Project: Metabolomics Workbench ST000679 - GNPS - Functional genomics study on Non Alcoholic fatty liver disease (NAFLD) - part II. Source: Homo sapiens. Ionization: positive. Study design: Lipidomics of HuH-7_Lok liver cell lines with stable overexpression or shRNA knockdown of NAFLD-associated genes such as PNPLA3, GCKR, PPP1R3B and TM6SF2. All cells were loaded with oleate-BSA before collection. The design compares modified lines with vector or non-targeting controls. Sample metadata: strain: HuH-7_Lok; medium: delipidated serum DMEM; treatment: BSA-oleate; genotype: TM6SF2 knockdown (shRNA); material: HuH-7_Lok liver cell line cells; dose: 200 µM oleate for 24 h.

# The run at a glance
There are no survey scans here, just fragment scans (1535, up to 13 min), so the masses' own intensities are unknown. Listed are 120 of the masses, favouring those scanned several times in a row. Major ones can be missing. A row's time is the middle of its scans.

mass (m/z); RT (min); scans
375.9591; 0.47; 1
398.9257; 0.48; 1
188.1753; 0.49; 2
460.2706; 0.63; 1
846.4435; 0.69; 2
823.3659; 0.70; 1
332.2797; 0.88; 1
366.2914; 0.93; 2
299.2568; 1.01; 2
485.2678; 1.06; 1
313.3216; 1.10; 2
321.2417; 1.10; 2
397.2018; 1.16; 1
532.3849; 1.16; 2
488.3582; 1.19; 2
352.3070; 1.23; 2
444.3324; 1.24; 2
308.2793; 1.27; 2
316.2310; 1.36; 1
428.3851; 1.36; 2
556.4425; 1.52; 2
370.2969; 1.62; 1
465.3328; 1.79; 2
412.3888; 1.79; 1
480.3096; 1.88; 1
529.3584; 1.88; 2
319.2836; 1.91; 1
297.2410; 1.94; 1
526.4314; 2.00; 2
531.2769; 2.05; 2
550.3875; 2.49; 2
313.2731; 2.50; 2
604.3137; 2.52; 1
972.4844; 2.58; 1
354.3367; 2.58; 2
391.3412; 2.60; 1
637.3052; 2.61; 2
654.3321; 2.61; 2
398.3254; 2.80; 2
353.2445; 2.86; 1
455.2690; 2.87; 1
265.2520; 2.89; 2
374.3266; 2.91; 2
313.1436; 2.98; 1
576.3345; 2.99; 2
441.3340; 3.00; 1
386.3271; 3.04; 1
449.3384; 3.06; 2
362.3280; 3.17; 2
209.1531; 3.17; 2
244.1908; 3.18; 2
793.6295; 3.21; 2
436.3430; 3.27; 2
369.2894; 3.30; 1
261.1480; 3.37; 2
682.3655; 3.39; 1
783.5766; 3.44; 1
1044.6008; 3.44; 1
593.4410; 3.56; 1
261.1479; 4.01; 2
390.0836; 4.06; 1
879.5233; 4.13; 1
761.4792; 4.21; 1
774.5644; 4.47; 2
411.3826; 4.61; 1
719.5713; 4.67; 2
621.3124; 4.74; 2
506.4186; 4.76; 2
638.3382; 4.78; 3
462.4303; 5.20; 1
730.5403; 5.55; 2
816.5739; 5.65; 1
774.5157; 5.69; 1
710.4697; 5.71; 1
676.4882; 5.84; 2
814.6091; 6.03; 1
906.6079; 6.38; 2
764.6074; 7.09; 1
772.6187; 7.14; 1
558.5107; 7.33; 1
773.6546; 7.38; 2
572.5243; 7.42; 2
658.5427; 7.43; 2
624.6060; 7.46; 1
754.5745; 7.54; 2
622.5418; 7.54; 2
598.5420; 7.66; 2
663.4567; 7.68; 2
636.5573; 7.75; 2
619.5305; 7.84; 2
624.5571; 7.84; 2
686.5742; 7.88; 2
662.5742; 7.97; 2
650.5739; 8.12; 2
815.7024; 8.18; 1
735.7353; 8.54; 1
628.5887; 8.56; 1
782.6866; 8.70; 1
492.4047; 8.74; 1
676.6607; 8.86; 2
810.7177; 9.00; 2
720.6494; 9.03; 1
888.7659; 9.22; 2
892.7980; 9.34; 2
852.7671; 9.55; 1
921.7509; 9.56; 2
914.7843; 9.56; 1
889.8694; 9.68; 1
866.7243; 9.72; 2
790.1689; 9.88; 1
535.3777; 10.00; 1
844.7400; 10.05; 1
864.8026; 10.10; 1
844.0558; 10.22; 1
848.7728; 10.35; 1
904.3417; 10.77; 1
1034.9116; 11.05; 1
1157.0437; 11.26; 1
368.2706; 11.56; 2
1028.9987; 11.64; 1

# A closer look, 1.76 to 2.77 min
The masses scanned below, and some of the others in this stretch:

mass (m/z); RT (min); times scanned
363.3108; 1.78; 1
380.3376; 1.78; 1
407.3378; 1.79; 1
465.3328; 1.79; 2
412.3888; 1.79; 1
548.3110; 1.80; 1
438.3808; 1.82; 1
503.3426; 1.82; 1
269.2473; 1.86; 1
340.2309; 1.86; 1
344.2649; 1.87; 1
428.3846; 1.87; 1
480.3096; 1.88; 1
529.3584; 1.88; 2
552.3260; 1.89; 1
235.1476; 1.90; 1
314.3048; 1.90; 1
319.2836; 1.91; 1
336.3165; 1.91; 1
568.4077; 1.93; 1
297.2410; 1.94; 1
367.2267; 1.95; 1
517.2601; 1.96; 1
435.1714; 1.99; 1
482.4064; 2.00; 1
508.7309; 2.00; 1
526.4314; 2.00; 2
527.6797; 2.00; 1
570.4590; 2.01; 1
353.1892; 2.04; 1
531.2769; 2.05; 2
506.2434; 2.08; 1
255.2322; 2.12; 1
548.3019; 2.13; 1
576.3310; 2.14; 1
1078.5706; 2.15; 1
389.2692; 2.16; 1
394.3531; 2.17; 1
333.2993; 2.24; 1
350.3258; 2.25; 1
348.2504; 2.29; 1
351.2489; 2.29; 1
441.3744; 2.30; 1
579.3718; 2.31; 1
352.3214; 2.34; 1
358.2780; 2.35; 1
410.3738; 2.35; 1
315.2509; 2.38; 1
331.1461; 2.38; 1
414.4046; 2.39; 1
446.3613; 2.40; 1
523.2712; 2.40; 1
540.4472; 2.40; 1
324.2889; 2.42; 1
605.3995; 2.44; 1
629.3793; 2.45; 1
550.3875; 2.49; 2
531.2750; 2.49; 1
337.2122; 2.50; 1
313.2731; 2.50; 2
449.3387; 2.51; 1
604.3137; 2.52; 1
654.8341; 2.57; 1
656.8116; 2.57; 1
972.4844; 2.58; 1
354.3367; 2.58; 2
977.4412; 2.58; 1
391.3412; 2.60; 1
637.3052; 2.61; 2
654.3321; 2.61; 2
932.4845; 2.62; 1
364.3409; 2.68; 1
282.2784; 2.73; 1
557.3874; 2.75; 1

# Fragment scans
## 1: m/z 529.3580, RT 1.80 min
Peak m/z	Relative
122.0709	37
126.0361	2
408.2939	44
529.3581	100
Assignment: Likely formula C30H49N4O2S ([M]+, ion C30H49N4O2S+).
Peak assignments:
529.3581 precursor
408.2939 C24H42NO2S+
126.0361 C6H8NS+
122.0709 C6H8N3+
Chance of each structure for C30H49N4O2S [M]+:
CCCCCCCCC=CCCCCCCCC(=O)OCCc1sc[n+](Cc2cnc(C)nc2N)c1C (in silico), p=14%
none of these, p=86%

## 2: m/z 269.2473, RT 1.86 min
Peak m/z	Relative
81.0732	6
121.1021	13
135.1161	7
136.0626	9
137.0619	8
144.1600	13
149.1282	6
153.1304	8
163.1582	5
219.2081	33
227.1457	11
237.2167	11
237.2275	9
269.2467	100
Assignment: Ion formula probably C17H33O2+.

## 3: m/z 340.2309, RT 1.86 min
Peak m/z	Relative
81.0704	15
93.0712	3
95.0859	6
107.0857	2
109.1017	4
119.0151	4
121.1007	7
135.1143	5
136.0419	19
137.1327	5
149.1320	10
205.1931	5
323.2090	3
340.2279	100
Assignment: [M+H]+ of C19H33NO2S, probably S-[(2E,6E)-farnesyl]-cysteine methyl ester, COC(=O)C(N)CSCC=C(C)CCC=C(C)CCC=C(C)C.
Peak assignments:
340.2279 precursor
149.1320 C11H17+
137.1327 C10H17+ from *CC=C(C)CCC=C(C)C
136.0419 C4H10NO2S+ from *SCC(N)C(=O)OC
121.1007 C9H13+
119.0151 C4H7O2S+
109.1017 C8H13+
107.0857 C8H11+
95.0859 C7H11+
81.0704 C6H9+
Chance of each structure for C19H33NO2S [M+H]+:
S-[(2E,6E)-farnesyl]-cysteine methyl ester, COC(=O)C(N)CSCC=C(C)CCC=C(C)CCC=C(C)C, p=74%
none of these, p=26%

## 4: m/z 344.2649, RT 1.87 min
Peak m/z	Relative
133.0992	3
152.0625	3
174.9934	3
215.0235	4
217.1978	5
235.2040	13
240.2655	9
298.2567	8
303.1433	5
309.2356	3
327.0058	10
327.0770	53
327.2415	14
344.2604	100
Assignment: Ion formula probably C19H38NO2S+.

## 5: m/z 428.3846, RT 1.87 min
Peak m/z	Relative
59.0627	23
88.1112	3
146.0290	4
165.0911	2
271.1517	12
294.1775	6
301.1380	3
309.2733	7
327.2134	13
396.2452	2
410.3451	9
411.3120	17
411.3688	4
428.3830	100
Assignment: Fragments with one fitting formula: 88.1112 C5H14N+.

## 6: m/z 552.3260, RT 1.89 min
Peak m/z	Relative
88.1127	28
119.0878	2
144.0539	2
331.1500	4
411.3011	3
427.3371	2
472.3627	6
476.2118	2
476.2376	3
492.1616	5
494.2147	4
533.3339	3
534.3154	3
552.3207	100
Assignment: Neutral losses: H2O to 534.3154. Fragments with one fitting formula: 88.1127 C5H14N+.

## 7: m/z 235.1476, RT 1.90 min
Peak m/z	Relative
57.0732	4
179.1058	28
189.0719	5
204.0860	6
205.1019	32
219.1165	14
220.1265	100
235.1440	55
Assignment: Ion formula probably C18H19+. Possibly formed in the source.

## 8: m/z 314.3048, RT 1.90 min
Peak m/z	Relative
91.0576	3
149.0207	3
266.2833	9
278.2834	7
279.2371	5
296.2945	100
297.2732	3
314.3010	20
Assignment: Neutral losses: H2O to 296.2945. Tentative formulas, best first: C19H40NO2+ 0.92. If right, neutral C19H39NO2, [M+H]+. Under C19H40NO2+: fragment formulas: 296.2945 C19H38NO+, 278.2834 C19H36N+, 266.2833 C18H36N+.

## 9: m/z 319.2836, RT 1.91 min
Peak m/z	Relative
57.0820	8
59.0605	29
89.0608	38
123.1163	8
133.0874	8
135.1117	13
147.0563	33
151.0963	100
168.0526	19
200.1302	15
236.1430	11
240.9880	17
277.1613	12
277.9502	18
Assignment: Fragments with one fitting formula: 59.0605 C2H7N2+.

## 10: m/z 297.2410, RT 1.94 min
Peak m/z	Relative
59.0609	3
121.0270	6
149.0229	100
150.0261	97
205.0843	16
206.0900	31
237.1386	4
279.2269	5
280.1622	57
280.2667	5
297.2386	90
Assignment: Ion formula probably C16H34NaO3+. Another ion of the same compound would help confirm this. Some main peaks are unassigned, so the spectrum may be mixed.

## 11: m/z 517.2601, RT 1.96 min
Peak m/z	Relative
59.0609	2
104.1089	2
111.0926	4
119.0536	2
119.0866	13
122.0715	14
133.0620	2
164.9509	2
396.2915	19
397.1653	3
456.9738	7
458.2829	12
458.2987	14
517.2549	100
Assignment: Fragments with one fitting formula: 59.0609 C2H7N2+.

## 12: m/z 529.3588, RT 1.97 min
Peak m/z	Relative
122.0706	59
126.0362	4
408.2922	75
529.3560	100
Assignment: Likely formula C30H49N4O2S ([M]+, ion C30H49N4O2S+).
Peak assignments:
529.3560 precursor
408.2922 C24H42NO2S+
126.0362 C6H8NS+
122.0706 C6H8N3+
Chance of each structure for C30H49N4O2S [M]+:
CCCCCCCCC=CCCCCCCCC(=O)OCCc1sc[n+](Cc2cnc(C)nc2N)c1C (in silico), p=14%
none of these, p=86%

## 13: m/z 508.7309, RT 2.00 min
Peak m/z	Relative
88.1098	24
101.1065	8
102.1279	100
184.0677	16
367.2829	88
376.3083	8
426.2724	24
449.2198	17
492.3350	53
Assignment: Fragments with one fitting formula: 102.1279 C6H16N+, 101.1065 C5H13N2+.

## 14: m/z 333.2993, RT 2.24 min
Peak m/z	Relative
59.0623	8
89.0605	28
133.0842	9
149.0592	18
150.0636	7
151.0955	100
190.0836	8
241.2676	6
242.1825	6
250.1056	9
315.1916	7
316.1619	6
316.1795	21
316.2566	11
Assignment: Likely formula C19H40O4 ([M+H]+, ion C19H41O4+). Class: Organooxygen compounds. A better scan would help confirm this.
Peak assignments:
151.0955 C6H15O4+
Chance of each structure for C19H40O4 [M+H]+:
2-[2-(2-tridecoxyethoxy)ethoxy]ethanol, CCCCCCCCCCCCCOCCOCCOCCO, p=35%
none of these, p=65%

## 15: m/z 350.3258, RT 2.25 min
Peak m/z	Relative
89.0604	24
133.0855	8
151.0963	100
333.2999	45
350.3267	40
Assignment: Comes out with scan 14, and the two masses fit one molecule, C19H40O4, as [M+H]+ there and [M+NH4]+ here. [M+NH4]+ of C19H40O4; a weak lead is 2-[2-(2-tridecoxyethoxy)ethoxy]ethanol, CCCCCCCCCCCCCOCCOCCOCCO or something close to it.
Peak assignments:
350.3267 precursor
333.2999 C19H41O4+ loss of NH3
151.0963 C6H15O4+

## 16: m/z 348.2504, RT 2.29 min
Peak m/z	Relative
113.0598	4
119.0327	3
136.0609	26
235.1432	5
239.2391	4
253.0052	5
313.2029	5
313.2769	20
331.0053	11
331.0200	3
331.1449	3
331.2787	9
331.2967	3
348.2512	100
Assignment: Fragments with one fitting formula: 113.0598 C6H9O2+.

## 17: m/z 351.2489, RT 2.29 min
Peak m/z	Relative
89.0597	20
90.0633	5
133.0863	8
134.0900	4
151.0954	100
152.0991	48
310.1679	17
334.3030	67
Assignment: Fragments with one fitting formula: 133.0863 C6H13O3+, 89.0597 C4H9O2+.

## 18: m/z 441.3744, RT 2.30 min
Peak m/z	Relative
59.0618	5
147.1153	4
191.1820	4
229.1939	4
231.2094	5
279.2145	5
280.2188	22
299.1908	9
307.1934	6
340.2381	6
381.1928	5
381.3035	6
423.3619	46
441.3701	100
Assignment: Ion formula probably C30H49O2+.
Peak assignments:
441.3701 precursor
423.3619 C30H47O+ loss of H2O
280.2188 C21H28+•
231.2094 C17H27+
229.1939 C17H25+

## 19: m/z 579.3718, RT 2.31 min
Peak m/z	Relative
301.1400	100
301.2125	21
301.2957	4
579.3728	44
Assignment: No confident match or formula.

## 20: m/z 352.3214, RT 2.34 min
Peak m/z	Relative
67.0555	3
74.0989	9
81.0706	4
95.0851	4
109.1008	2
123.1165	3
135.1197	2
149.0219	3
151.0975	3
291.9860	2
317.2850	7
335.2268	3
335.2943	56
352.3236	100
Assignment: Neutral losses: NH3 to 335.2943. Tentative formulas, best first: C22H42NO2+ 0.89. If right, neutral C22H41NO2, [M+H]+. Under C22H42NO2+: assigned product ions: 335.2943 C22H39O2+, 317.2850 C22H37O+, 123.1165 C9H15+, 95.0851 C7H11+, 81.0706 C6H9+.

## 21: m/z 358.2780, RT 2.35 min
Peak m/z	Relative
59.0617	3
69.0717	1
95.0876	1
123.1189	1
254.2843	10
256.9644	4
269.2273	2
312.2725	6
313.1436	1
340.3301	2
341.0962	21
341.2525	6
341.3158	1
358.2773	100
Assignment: Ion formula probably C20H40NO2S+.

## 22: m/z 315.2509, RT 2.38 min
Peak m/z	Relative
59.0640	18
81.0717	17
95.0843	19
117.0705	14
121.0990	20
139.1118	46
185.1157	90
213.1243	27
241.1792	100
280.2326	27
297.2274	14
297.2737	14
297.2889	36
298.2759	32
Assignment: No annotation.

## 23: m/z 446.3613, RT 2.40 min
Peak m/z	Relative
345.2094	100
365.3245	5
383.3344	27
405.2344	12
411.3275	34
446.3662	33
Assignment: Ion formula probably C28H48NO3+. A better scan would help confirm this. Some main peaks are unassigned, so the spectrum may be mixed.

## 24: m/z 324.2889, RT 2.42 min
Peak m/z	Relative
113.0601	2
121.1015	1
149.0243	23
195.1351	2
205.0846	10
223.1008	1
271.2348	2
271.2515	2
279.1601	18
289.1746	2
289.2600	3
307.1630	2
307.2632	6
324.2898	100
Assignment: Fragments with one fitting formula: 121.1015 C9H13+, 113.0601 C6H9O2+.

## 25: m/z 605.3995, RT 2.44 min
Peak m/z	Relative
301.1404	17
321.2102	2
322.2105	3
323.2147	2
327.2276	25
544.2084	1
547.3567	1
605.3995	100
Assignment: Ion formula probably C30H62KO9+. Another ion of the same compound would help confirm this.
Peak assignments:
605.3995 precursor
327.2276 C17H36KO3+
323.2147 C21H32K+
301.1404 C13H26KO5+

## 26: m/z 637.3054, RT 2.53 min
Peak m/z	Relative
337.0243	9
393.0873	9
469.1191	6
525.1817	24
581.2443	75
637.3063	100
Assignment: Ion formula probably C33H51O8P2+. Another ion of the same compound would help confirm this.
Peak assignments:
637.3063 precursor
581.2443 C29H43O8P2+ loss of C4H8
525.1817 C25H35O8P2+
469.1191 C21H27O8P2+
393.0873 C15H23O8P2+

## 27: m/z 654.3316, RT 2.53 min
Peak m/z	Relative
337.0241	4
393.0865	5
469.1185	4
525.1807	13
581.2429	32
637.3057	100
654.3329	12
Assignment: Tentatively CC(C)(C)c1ccc(OP2(=O)OCC3(CO2)COP(=O)(Oc2ccc(C(C)(C)C)cc2C(C)(C)C)OC3)c(C(C)(C)C)c1 (C33H50O8P2, [M+NH4]+).
Peak assignments:
654.3329 precursor
637.3057 C33H51O8P2+ loss of NH3
581.2429 C29H43O8P2+ loss of C4H11N
525.1807 C25H35O8P2+
393.0865 C15H23O8P2+
Chance of each structure for C33H50O8P2 [M+NH4]+:
CC(C)(C)c1ccc(OP2(=O)OCC3(CO2)COP(=O)(Oc2ccc(C(C)(C)C)cc2C(C)(C)C)OC3)c(C(C)(C)C)c1, p=63%
none of these, p=37%

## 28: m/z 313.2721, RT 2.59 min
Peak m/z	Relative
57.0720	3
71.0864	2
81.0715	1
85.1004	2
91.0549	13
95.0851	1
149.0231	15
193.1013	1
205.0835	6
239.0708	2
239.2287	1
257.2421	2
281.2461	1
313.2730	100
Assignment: Fragments with one fitting formula: 95.0851 C7H11+, 91.0549 C7H7+, 85.1004 C6H13+, 71.0864 C5H11+.

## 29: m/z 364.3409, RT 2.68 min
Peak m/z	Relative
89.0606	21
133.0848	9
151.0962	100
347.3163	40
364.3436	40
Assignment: Likely 2-[2-(2-tetradecoxyethoxy)ethoxy]ethanol, CCCCCCCCCCCCCCOCCOCCOCCO or a close isomer (C20H42O4, [M+NH4]+). Class: Organooxygen compounds.
Peak assignments:
364.3436 precursor
347.3163 C20H43O4+ loss of NH3
151.0962 C6H15O4+

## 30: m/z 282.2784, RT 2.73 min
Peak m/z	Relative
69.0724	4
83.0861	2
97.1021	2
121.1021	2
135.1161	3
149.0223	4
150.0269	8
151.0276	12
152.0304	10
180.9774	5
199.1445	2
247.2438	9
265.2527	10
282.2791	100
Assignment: Fragments with one fitting formula: 83.0861 C6H11+.

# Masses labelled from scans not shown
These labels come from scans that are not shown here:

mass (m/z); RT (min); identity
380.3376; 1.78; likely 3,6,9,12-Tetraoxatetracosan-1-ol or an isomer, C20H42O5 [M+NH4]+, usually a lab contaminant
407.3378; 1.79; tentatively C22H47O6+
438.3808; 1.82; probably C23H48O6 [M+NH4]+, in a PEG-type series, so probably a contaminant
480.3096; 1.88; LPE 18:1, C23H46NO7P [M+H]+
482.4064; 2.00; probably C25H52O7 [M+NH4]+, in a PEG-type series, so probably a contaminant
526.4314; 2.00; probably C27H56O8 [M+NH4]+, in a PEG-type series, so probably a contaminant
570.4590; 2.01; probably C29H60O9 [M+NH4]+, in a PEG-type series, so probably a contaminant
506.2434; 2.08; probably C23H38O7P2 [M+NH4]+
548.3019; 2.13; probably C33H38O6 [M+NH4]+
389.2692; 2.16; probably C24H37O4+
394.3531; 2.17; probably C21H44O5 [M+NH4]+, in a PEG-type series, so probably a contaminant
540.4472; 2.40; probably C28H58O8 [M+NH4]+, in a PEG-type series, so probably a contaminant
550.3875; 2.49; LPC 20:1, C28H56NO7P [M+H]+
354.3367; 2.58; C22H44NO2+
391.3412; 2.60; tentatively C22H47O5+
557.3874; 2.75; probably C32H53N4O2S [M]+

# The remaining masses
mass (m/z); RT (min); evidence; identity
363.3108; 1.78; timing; probably [M+H]+ of the molecule that gives 380.3376 (likely 3,6,9,12-Tetraoxatetracosan-1-ol or an isomer), usually a lab contaminant
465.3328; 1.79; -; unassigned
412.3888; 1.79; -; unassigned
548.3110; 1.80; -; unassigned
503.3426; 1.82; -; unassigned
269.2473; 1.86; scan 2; tentatively C17H33O2+
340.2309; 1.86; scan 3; likely S-[(2E,6E)-farnesyl]-cysteine methyl ester, C19H33NO2S [M+H]+
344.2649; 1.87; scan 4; tentatively C19H38NO2S+
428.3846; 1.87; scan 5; unassigned
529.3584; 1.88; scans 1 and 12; probably C30H49N4O2S [M]+
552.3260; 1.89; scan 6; unassigned
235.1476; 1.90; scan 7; tentatively C18H19+
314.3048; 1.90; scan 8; unassigned
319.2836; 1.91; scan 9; unassigned
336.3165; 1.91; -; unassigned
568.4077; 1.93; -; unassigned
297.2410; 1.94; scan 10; tentatively C16H34NaO3+ (the spectrum may be mixed)
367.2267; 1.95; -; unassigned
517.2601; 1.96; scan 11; unassigned
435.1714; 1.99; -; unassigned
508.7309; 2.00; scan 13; unassigned
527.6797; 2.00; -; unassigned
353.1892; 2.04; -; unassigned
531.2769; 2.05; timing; probably [M+H]+ of the molecule that gives 548.3019 (C33H38O6)
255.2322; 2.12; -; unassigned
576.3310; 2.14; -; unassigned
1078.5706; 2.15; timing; probably [2M+NH4]+ of the molecule that gives 548.3019 (C33H38O6)
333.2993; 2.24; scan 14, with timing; probably [M+H]+ of the molecule that gives 350.3258 (tentatively 2-[2-(2-tridecoxyethoxy)ethoxy]ethanol or an isomer), usually a lab contaminant
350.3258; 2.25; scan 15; tentatively 2-[2-(2-tridecoxyethoxy)ethoxy]ethanol or an isomer, C19H40O4 [M+NH4]+, usually a lab contaminant
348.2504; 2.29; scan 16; unassigned
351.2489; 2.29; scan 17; unassigned
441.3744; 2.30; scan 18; tentatively C30H49O2+
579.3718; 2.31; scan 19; unassigned
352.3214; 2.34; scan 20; unassigned
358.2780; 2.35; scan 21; tentatively C20H40NO2S+
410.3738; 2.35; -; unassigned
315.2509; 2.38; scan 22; unassigned
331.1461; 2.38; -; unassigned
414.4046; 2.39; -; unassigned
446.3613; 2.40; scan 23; tentatively C28H48NO3+ (the spectrum may be mixed)
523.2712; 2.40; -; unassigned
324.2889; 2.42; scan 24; unassigned
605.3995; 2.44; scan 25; tentatively C30H62KO9+
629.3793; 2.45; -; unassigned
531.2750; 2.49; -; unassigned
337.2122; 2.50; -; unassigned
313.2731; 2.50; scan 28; unassigned
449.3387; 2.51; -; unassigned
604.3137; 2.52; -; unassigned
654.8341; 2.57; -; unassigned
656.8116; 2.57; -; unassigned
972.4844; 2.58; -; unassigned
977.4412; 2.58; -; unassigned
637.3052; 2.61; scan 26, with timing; probably [M+H]+ of the molecule that gives 654.3321 (C33H50O8P2), usually a lab contaminant
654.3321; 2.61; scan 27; tentatively CC(C)(C)c1ccc(OP2(=O)OCC3(CO2)COP(=O)(Oc2ccc(C(C)(C)C)cc2C(C)(C)C)OC3)c(C(C)(C)C)c1, C33H50O8P2 [M+NH4]+, usually a lab contaminant
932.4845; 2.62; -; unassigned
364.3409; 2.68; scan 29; likely 2-[2-(2-tetradecoxyethoxy)ethoxy]ethanol or an isomer, C20H42O4 [M+NH4]+, usually a lab contaminant
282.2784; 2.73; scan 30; unassigned

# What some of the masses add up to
- At 1.78 min, 2 masses probably come from one molecule, likely 3,6,9,12-Tetraoxatetracosan-1-ol or an isomer (C20H42O5), usually a lab contaminant: 380.3376 [M+NH4]+ and 363.3108 [M+H]+.
- At 2.13 min, 3 masses probably come from one molecule, C33H38O6: 548.3019 [M+NH4]+, 531.2769 [M+H]+ and 1078.5706 [2M+NH4]+.
- At 2.25 min, 2 masses probably come from one molecule, tentatively 2-[2-(2-tridecoxyethoxy)ethoxy]ethanol or an isomer (C19H40O4), usually a lab contaminant: 350.3258 [M+NH4]+ and 333.2993 [M+H]+.
- At 2.61 min, 2 masses probably come from one molecule, tentatively CC(C)(C)c1ccc(OP2(=O)OCC3(CO2)COP(=O)(Oc2ccc(C(C)(C)C)cc2C(C)(C)C)OC3)c(C(C)(C)C)c1 (C33H50O8P2), usually a lab contaminant: 654.3321 [M+NH4]+ and 637.3052 [M+H]+.